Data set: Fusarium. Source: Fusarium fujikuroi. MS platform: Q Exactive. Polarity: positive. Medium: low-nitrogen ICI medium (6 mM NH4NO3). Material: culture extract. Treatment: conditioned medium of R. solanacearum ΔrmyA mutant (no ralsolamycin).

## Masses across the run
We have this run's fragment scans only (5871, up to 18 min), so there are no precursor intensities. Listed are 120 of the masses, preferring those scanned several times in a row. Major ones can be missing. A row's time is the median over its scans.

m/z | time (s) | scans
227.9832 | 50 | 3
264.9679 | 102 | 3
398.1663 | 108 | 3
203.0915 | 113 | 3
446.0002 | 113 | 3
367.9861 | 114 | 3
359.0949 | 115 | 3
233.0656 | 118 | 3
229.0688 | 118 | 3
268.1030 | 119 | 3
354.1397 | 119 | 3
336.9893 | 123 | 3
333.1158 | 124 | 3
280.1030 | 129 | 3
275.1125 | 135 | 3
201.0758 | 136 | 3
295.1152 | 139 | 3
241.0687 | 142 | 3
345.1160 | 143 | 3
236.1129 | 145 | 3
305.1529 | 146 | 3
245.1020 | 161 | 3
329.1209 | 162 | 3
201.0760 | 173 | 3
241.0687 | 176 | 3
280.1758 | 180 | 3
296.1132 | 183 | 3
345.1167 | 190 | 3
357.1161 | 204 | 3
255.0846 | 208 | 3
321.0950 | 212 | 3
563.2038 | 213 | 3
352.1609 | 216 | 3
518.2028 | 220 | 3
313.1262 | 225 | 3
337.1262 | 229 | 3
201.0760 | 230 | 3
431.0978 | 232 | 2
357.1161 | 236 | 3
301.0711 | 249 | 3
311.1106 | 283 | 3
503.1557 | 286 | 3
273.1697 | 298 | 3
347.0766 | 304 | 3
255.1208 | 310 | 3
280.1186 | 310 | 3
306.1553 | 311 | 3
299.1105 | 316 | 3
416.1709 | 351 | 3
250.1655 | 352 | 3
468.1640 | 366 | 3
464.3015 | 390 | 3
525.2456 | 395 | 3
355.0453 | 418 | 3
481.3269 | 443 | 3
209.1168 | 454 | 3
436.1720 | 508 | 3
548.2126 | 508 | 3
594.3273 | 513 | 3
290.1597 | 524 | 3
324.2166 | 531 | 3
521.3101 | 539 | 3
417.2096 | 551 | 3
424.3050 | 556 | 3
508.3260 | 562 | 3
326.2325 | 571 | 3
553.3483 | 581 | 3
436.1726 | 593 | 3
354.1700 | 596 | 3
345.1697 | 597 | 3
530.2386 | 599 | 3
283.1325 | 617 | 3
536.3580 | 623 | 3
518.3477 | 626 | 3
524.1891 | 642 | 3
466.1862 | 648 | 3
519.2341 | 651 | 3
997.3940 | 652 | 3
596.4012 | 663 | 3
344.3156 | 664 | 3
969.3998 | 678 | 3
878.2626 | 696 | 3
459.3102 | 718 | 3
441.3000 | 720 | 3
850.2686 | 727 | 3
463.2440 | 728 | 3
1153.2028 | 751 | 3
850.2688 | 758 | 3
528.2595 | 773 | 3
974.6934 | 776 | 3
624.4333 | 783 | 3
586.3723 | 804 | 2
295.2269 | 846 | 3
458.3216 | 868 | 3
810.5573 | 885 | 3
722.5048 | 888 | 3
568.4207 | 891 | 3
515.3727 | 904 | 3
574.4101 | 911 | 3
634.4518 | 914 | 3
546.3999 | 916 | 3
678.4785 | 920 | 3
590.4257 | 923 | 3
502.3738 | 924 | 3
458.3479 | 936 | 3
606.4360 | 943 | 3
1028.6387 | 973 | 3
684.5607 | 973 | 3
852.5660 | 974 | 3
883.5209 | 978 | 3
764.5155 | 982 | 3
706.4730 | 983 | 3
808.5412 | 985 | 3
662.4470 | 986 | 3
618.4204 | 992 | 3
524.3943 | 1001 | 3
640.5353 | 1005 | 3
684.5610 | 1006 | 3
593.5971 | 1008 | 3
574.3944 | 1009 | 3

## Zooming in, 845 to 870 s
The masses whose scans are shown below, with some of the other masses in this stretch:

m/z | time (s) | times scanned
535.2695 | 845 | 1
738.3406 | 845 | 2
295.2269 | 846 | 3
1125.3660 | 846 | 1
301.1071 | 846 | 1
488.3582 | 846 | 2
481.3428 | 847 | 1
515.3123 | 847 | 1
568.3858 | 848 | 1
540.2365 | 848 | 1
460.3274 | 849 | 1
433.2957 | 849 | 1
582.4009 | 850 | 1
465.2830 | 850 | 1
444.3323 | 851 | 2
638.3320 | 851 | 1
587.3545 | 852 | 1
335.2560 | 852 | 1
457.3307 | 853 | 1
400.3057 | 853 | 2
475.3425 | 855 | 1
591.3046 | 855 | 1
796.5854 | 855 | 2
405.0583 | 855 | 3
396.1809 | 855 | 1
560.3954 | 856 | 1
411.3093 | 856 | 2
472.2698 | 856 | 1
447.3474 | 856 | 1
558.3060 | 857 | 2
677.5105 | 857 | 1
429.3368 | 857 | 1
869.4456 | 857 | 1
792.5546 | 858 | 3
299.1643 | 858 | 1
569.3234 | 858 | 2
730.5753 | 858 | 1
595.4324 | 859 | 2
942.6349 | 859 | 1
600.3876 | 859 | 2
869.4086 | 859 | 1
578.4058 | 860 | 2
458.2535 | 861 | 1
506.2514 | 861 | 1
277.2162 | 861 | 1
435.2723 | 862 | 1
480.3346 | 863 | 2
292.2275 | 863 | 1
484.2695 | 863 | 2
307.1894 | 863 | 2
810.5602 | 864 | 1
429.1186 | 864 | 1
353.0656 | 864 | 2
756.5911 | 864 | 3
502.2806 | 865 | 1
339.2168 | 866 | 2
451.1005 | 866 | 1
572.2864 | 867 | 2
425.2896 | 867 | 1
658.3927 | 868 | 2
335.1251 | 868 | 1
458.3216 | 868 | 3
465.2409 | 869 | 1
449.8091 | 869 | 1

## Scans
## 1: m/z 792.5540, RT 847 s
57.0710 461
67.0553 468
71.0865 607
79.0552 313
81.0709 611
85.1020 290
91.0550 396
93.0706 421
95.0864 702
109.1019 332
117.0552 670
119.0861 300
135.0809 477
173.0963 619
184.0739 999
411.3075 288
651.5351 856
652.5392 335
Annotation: Composition C45H79NO8P+; not identified further. Class: Glycerophospholipids.
Assigned peaks:
  57.0710 C4H9+
  67.0553 C5H7+
  71.0865 C5H11+
  79.0552 C6H7+
  81.0709 C6H9+
  85.1020 C6H13+
  91.0550 C7H7+
  93.0706 C7H9+
  95.0864 C7H11+
  109.1019 C8H13+
  117.0552 C5H9O3+
  119.0861 C9H11+
  135.0809 C9H11O+
  173.0963 C12H13O+
  184.0739 C5H15NO4P+
  411.3075 C31H39+

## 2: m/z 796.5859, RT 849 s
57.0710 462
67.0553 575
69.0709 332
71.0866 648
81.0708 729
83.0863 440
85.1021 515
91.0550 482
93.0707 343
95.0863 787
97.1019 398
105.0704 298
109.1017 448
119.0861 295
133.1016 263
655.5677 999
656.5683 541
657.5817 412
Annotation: [M+H]+ of PE 40:4, C45H82NO8P (rule-based lipid annotation).
Assigned peaks:
  57.0710 C4H9+
  67.0553 C5H7+
  69.0709 C5H9+
  71.0866 C5H11+
  81.0708 C6H9+
  83.0863 C6H11+
  85.1021 C6H13+
  91.0550 C7H7+
  93.0707 C7H9+
  95.0863 C7H11+
  97.1019 C7H13+
  105.0704 C8H9+
  109.1017 C8H13+
  119.0861 C9H11+
  133.1016 C10H13+
  655.5677 C43H75O4+
  657.5817 C43H77O4+

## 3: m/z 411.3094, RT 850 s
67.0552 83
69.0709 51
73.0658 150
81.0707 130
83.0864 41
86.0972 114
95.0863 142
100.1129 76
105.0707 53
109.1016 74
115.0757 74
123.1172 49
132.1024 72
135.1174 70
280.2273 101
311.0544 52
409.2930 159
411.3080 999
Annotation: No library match. No confident formula. Small ions: 135.1174 C10H15+, 132.1024 C6H14NO2+, 123.1172 C9H15+, 115.0757 C6H11O2+, 109.1016 C8H13+, 105.0707 C8H9+, 100.1129 C6H14N+, 95.0863 C7H11+, 86.0972 C5H12N+, 83.0864 C6H11+, 81.0707 C6H9+, 73.0658 C4H9O+, 67.0552 C5H7+.

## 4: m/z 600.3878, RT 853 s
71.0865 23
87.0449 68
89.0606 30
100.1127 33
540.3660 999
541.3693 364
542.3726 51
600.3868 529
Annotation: Tentative composition C33H55NNaO7+.
Assigned peaks:
  87.0449 C4H7O2+
  540.3660 C31H51NNaO5+
  600.3868 precursor

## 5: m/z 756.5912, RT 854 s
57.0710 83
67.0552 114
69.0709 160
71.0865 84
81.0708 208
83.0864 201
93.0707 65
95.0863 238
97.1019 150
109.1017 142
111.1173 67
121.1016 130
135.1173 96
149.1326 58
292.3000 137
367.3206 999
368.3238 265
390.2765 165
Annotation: Ion C43H83NO7P+, likely [M+H]+ of C43H82NO7P; structure open.
Assigned peaks:
  57.0710 C4H9+
  67.0552 C5H7+
  69.0709 C5H9+
  71.0865 C5H11+
  81.0708 C6H9+
  83.0864 C6H11+
  93.0707 C7H9+
  95.0863 C7H11+
  97.1019 C7H13+
  109.1017 C8H13+
  111.1173 C8H15+
  121.1016 C9H13+
  135.1173 C10H15+
  149.1326 C11H17+
  292.3000 C20H38N+
  367.3206 C23H43O3+
  390.2765 C20H41NO4P+

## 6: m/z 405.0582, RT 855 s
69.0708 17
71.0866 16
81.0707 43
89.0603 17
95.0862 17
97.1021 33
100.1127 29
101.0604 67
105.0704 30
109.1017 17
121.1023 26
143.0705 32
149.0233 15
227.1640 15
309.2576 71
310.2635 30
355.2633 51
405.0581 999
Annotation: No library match. No confident formula. Small ions: 121.1023 C9H13+, 109.1017 C8H13+, 105.0704 C8H9+, 101.0604 C5H9O2+, 100.1127 C6H14N+, 97.1021 C7H13+, 95.0862 C7H11+, 89.0603 C4H9O2+, 81.0707 C6H9+, 69.0708 C5H9+.

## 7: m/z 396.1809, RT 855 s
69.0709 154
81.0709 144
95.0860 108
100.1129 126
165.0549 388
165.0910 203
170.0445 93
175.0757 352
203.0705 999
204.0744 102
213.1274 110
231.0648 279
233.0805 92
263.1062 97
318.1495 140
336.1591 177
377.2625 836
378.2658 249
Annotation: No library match. No confident formula. Small ions: 100.1129 C6H14N+, 95.0860 C7H11+, 81.0709 C6H9+, 69.0709 C5H9+.

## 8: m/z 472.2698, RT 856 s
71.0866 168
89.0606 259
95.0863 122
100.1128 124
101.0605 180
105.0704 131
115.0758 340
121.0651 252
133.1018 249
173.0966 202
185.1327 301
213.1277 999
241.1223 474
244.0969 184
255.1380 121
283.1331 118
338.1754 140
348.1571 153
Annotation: Tentative composition C27H38NO6+.
Assigned peaks:
  71.0866 C5H11+
  95.0863 C7H11+
  100.1128 C6H14N+
  101.0605 C5H9O2+
  105.0704 C8H9+
  115.0758 C6H11O2+
  121.0651 C8H9O+
  133.1018 C10H13+
  173.0966 C12H13O+
  185.1327 C14H17+
  213.1277 C15H17O+
  241.1223 C16H17O2+
  244.0969 C14H14NO3+
  255.1380 C17H19O2+
  283.1331 C18H19O3+
  338.1754 C21H24NO3+
  348.1571 C19H24O6+•

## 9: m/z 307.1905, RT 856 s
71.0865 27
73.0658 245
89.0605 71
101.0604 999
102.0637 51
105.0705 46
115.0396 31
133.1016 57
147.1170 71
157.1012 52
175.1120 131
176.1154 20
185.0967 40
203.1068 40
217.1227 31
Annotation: Tentative composition C18H27O4+. The call may need more than this one scan.
Assigned peaks:
  73.0658 C4H9O+
  101.0604 C5H9O2+
  105.0705 C8H9+
  133.1016 C10H13+
  147.1170 C11H15+
  157.1012 C12H13+
  175.1120 C12H15O+
  203.1068 C13H15O2+

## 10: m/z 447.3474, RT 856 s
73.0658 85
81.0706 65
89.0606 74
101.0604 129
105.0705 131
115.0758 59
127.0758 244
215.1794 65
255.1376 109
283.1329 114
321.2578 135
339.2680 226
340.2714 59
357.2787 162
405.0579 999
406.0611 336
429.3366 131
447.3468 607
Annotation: Tentative composition C28H47O4+. Some main peaks are unassigned, so the spectrum may be mixed.

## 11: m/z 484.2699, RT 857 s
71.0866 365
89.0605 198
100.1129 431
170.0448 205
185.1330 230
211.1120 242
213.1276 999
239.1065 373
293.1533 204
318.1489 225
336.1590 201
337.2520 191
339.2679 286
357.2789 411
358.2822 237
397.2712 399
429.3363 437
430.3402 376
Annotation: Tentative composition C28H38NO6+.
Assigned peaks:
  71.0866 C5H11+
  100.1129 C6H14N+
  170.0448 C7H8NO4+
  185.1330 C14H17+
  211.1120 C15H15O+
  213.1276 C15H17O+
  239.1065 C16H15O2+
  336.1590 C18H24O6+•

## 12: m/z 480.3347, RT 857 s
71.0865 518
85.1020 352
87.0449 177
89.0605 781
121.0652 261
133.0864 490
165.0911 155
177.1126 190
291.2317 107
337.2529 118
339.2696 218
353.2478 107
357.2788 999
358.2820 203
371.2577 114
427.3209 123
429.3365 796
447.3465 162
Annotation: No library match. No confident formula. Small ions: 133.0864 C6H13O3+, 121.0652 C8H9O+, 89.0605 C4H9O2+, 87.0449 C4H7O2+, 85.1020 C6H13+, 71.0865 C5H11+.

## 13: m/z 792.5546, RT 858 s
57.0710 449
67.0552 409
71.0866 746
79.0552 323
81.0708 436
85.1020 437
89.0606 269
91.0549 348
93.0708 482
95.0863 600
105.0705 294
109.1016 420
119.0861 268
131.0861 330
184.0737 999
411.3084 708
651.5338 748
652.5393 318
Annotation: Composition C45H79NO8P+; not identified further. Class: Glycerophospholipids.
Assigned peaks:
  57.0710 C4H9+
  67.0552 C5H7+
  71.0866 C5H11+
  79.0552 C6H7+
  81.0708 C6H9+
  85.1020 C6H13+
  91.0549 C7H7+
  93.0708 C7H9+
  95.0863 C7H11+
  105.0705 C8H9+
  109.1016 C8H13+
  119.0861 C9H11+
  131.0861 C10H11+
  184.0737 C5H15NO4P+

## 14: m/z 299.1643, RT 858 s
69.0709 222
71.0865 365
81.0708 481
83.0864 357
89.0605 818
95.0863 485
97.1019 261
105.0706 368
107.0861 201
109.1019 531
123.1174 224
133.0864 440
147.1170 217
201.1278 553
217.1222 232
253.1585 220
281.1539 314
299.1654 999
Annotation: Ion C19H23O3+, likely [M+H]+ of C19H22O3; structure open.
Assigned peaks:
  69.0709 C5H9+
  71.0865 C5H11+
  81.0708 C6H9+
  83.0864 C6H11+
  95.0863 C7H11+
  97.1019 C7H13+
  105.0706 C8H9+
  107.0861 C8H11+
  109.1019 C8H13+
  123.1174 C9H15+
  147.1170 C11H15+
  201.1278 C14H17O+
  217.1222 C14H17O2+
  253.1585 C18H21O+
  281.1539 C19H21O2+
  299.1654 precursor

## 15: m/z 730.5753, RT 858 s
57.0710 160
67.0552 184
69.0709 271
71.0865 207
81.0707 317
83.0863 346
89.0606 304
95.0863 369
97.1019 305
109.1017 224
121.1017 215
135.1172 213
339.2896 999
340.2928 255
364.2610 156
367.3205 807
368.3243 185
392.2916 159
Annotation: Composition C41H81NO7P+; not identified further.
Assigned peaks:
  57.0710 C4H9+
  67.0552 C5H7+
  69.0709 C5H9+
  71.0865 C5H11+
  81.0707 C6H9+
  83.0863 C6H11+
  95.0863 C7H11+
  97.1019 C7H13+
  109.1017 C8H13+
  121.1017 C9H13+
  135.1172 C10H15+
  339.2896 C21H39O3+
  364.2610 C18H39NO4P+
  367.3205 C23H43O3+

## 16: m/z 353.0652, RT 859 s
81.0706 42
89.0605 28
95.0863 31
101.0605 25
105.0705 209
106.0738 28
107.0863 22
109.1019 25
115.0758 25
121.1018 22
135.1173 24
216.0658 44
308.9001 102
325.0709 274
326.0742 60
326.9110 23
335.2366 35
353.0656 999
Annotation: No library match. No confident formula. Losses from the precursor: CO to 325.0709. Small ions: 135.1173 C10H15+, 121.1018 C9H13+, 115.0758 C6H11O2+, 109.1019 C8H13+, 107.0863 C8H11+, 105.0705 C8H9+, 101.0605 C5H9O2+, 95.0863 C7H11+, 89.0605 C4H9O2+, 81.0706 C6H9+.

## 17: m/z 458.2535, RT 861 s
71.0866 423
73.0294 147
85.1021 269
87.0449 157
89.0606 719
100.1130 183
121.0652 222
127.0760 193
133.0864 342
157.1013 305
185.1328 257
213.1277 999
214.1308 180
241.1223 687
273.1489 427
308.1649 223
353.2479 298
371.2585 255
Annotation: Tentative composition C26H36NO6+.
Assigned peaks:
  71.0866 C5H11+
  73.0294 C3H5O2+
  85.1021 C6H13+
  87.0449 C4H7O2+
  100.1130 C6H14N+
  121.0652 C8H9O+
  127.0760 C7H11O2+
  157.1013 C12H13+
  185.1328 C14H17+
  213.1277 C15H17O+
  241.1223 C16H17O2+
  273.1489 C17H21O3+
  308.1649 C20H22NO2+
  353.2479 C24H33O2+
  371.2585 C24H35O3+

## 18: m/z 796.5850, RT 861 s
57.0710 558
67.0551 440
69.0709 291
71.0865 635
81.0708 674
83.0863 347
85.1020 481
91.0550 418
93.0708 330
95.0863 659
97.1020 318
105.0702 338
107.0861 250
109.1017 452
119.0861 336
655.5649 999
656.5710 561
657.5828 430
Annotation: Composition C45H83NO8P+; not identified further. Class: Glycerophospholipids.
Assigned peaks:
  57.0710 C4H9+
  67.0551 C5H7+
  69.0709 C5H9+
  71.0865 C5H11+
  81.0708 C6H9+
  83.0863 C6H11+
  85.1020 C6H13+
  91.0550 C7H7+
  93.0708 C7H9+
  95.0863 C7H11+
  97.1020 C7H13+
  105.0702 C8H9+
  107.0861 C8H11+
  109.1017 C8H13+
  119.0861 C9H11+
  657.5828 C43H77O4+

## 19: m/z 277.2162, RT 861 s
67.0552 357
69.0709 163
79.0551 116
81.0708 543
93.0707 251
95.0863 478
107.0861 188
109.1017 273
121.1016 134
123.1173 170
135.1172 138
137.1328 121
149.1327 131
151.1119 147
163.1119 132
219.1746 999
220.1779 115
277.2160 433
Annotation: Composition C18H29O2+; not identified further.
Assigned peaks:
  67.0552 C5H7+
  69.0709 C5H9+
  79.0551 C6H7+
  81.0708 C6H9+
  93.0707 C7H9+
  95.0863 C7H11+
  107.0861 C8H11+
  109.1017 C8H13+
  121.1016 C9H13+
  123.1173 C9H15+
  135.1172 C10H15+
  137.1328 C10H17+
  149.1327 C11H17+
  151.1119 C10H15O+
  163.1119 C11H15O+
  219.1746 C15H23O+
  277.2160 precursor

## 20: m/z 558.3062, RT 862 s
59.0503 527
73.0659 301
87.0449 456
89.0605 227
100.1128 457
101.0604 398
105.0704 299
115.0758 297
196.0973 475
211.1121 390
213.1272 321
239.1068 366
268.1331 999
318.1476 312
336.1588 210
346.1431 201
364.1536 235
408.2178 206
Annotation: Tentative composition C31H44NO8+.
Assigned peaks:
  59.0503 C3H7O+
  73.0659 C4H9O+
  87.0449 C4H7O2+
  100.1128 C6H14N+
  101.0604 C5H9O2+
  105.0704 C8H9+
  115.0758 C6H11O2+
  196.0973 C10H14NO3+
  211.1121 C15H15O+
  213.1272 C15H17O+
  239.1068 C16H15O2+
  268.1331 C17H18NO2+
  318.1476 C18H22O5+•
  336.1588 C18H24O6+•
  346.1431 C19H22O6+•
  364.1536 C19H24O7+•
  408.2178 C25H30NO4+

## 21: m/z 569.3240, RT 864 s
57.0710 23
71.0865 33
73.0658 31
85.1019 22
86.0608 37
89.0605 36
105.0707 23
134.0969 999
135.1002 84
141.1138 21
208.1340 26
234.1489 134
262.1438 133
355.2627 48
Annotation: Tentative composition C32H45N2O7+. This ion alone may not settle the call.
Assigned peaks:
  134.0969 C9H12N+
  234.1489 C14H20NO2+
  262.1438 C15H20NO3+

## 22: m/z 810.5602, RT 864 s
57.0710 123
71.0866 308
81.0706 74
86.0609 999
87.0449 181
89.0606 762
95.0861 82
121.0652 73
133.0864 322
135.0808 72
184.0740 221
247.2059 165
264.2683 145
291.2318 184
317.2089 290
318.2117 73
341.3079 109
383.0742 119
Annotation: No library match. No confident formula. Small ions: 135.0808 C9H11O+, 133.0864 C6H13O3+, 121.0652 C8H9O+, 95.0861 C7H11+, 89.0606 C4H9O2+, 87.0449 C4H7O2+, 86.0609 C4H8NO+, 81.0706 C6H9+.

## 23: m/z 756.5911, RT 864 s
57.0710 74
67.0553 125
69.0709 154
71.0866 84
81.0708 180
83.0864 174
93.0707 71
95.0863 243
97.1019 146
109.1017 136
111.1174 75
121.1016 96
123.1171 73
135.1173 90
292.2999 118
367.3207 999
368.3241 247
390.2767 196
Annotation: Ion C43H83NO7P+, likely [M+H]+ of C43H82NO7P; structure open.
Assigned peaks:
  57.0710 C4H9+
  67.0553 C5H7+
  69.0709 C5H9+
  71.0866 C5H11+
  81.0708 C6H9+
  83.0864 C6H11+
  93.0707 C7H9+
  95.0863 C7H11+
  97.1019 C7H13+
  109.1017 C8H13+
  111.1174 C8H15+
  121.1016 C9H13+
  123.1171 C9H15+
  135.1173 C10H15+
  292.2999 C20H38N+
  367.3207 C23H43O3+
  390.2767 C20H41NO4P+

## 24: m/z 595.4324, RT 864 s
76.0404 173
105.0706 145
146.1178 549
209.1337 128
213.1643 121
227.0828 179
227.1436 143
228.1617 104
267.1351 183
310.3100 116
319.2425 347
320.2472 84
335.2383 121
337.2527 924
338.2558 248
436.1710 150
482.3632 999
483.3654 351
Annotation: Ion C33H59N2O7+, likely [M+NH4]+ of C33H55NO7; structure open.
Assigned peaks:
  76.0404 C2H6NO2+
  105.0706 C8H9+
  146.1178 C7H16NO2+
  209.1337 C16H17+
  213.1643 C16H21+
  227.0828 C13H11N2O2+
  227.1436 C16H19O+
  267.1351 C13H19N2O4+
  319.2425 C24H31+
  482.3632 C31H48NO3+

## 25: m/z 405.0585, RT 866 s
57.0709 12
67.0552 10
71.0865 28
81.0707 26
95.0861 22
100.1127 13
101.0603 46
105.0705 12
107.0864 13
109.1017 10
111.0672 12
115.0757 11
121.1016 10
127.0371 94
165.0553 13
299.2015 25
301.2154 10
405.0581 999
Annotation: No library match. No confident formula. Small ions: 121.1016 C9H13+, 115.0757 C6H11O2+, 109.1017 C8H13+, 107.0864 C8H11+, 105.0705 C8H9+, 101.0603 C5H9O2+, 100.1127 C6H14N+, 95.0861 C7H11+, 81.0707 C6H9+, 71.0865 C5H11+, 67.0552 C5H7+.

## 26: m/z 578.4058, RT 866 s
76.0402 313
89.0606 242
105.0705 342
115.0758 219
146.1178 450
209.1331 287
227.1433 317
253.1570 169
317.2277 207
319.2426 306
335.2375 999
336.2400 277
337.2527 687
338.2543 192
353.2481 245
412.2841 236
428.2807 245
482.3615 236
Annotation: Comes out with scan 24, and the two masses fit one molecule, C33H55NO7, as [M+NH4]+ there and [M+H]+ here. So this ion is probably C33H56NO7+.
Assigned peaks:
  76.0402 C2H6NO2+
  105.0705 C8H9+
  115.0758 C6H11O2+
  146.1178 C7H16NO2+
  209.1331 C16H17+
  227.1433 C16H19O+
  317.2277 C24H29+
  412.2841 C23H40O6+•
  482.3615 C28H50O6+•

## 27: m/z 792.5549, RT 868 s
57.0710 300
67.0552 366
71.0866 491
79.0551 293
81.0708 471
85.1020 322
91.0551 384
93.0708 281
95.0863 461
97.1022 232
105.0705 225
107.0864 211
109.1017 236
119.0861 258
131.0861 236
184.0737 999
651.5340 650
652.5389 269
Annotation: Composition C45H79NO8P+; not identified further. Class: Glycerophospholipids.
Assigned peaks:
  57.0710 C4H9+
  67.0552 C5H7+
  71.0866 C5H11+
  79.0551 C6H7+
  81.0708 C6H9+
  85.1020 C6H13+
  91.0551 C7H7+
  93.0708 C7H9+
  95.0863 C7H11+
  97.1022 C7H13+
  105.0705 C8H9+
  107.0864 C8H11+
  109.1017 C8H13+
  119.0861 C9H11+
  131.0861 C10H11+
  184.0737 C5H15NO4P+

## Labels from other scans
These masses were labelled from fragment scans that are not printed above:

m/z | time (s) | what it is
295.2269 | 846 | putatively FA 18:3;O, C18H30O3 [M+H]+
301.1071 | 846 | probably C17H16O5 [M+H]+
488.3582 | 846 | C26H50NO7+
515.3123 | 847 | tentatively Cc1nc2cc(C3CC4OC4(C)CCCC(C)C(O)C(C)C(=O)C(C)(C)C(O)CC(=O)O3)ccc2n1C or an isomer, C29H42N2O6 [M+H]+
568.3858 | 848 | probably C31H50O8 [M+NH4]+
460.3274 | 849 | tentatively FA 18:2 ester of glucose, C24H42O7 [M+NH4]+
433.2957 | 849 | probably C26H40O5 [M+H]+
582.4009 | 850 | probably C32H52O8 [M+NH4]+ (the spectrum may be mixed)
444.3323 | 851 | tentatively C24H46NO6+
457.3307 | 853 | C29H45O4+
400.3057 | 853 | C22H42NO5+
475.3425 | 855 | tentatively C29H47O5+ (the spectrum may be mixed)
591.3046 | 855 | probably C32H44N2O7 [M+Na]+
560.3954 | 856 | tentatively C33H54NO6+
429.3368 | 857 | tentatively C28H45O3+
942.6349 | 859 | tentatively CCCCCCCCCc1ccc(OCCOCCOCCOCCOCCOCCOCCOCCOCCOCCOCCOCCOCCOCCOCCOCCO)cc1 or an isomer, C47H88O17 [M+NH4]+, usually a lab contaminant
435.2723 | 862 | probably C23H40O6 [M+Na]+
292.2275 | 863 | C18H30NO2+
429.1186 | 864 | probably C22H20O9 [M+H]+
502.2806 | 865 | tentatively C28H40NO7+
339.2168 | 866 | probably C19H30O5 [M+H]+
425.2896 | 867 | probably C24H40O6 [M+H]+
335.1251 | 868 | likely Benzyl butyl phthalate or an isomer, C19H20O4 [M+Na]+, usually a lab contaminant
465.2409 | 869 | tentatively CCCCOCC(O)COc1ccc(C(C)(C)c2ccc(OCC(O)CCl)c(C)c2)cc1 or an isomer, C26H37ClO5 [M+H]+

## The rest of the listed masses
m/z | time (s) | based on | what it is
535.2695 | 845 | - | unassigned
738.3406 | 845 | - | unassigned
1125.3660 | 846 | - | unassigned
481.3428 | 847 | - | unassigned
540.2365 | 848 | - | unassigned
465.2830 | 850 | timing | probably [M+Na]+ of the molecule that gives 460.3274 (tentatively FA 18:2 ester of glucose)
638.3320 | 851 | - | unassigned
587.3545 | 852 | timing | probably [M+Na]+ of the molecule that gives 582.4009 (C32H52O8)
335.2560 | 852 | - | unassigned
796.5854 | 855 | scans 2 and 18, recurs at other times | PE 40:4, C45H82NO8P [M+H]+ (perhaps background, or a peak's tail)
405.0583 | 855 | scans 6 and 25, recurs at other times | unassigned (perhaps background, or a peak's tail)
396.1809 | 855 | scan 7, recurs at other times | unassigned (perhaps background, or a peak's tail)
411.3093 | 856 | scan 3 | unassigned
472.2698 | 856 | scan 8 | tentatively C27H38NO6+
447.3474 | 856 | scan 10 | tentatively C28H47O4+ (the spectrum may be mixed)
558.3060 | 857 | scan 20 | tentatively C31H44NO8+
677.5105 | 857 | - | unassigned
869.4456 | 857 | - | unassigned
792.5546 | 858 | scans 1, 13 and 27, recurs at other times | C45H79NO8P+ (perhaps background, or a peak's tail)
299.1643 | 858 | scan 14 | probably C19H22O3 [M+H]+
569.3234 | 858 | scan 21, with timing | probably [M+H]+ of the molecule that gives 591.3046 (C32H44N2O7)
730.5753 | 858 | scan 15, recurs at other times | C41H81NO7P+ (perhaps background, or a peak's tail)
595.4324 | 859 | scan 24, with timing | probably [M+NH4]+ of the molecule that gives 578.4058 (C33H55NO7)
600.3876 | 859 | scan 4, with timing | probably [M+Na]+ of the molecule that gives 578.4058 (C33H55NO7)
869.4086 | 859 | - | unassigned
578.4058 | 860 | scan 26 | probably C33H55NO7 [M+H]+
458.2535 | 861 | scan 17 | tentatively C26H36NO6+
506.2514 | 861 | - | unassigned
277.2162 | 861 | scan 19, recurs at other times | C18H29O2+ (perhaps background, or a peak's tail)
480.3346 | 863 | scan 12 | unassigned
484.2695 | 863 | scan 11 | tentatively C28H38NO6+
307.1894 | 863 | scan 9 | tentatively C18H27O4+
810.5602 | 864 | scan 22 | unassigned
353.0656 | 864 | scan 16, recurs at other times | unassigned (perhaps background, or a peak's tail)
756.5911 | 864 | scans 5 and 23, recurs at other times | probably C43H82NO7P [M+H]+ (perhaps background, or a peak's tail)
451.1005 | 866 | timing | probably [M+Na]+ of the molecule that gives 429.1186 (C22H20O9)
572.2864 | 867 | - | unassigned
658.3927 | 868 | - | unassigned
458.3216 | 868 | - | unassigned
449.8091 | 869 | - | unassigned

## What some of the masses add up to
- At 849 s, 2 masses probably come from one molecule, tentatively FA 18:2 ester of glucose (C24H42O7): 460.3274 [M+NH4]+ and 465.2830 [M+Na]+.
- At 850 s, 2 masses probably come from one molecule, C32H52O8: 582.4009 [M+NH4]+ and 587.3545 [M+Na]+.
- At 855 s, 2 masses probably come from one molecule, C32H44N2O7: 591.3046 [M+Na]+ and 569.3234 [M+H]+.
- At 860 s, 3 masses probably come from one molecule, C33H55NO7: 578.4058 [M+H]+, 600.3876 [M+Na]+ and 595.4324 [M+NH4]+.
- At 864 s, 2 masses probably come from one molecule, C22H20O9: 429.1186 [M+H]+ and 451.1005 [M+Na]+.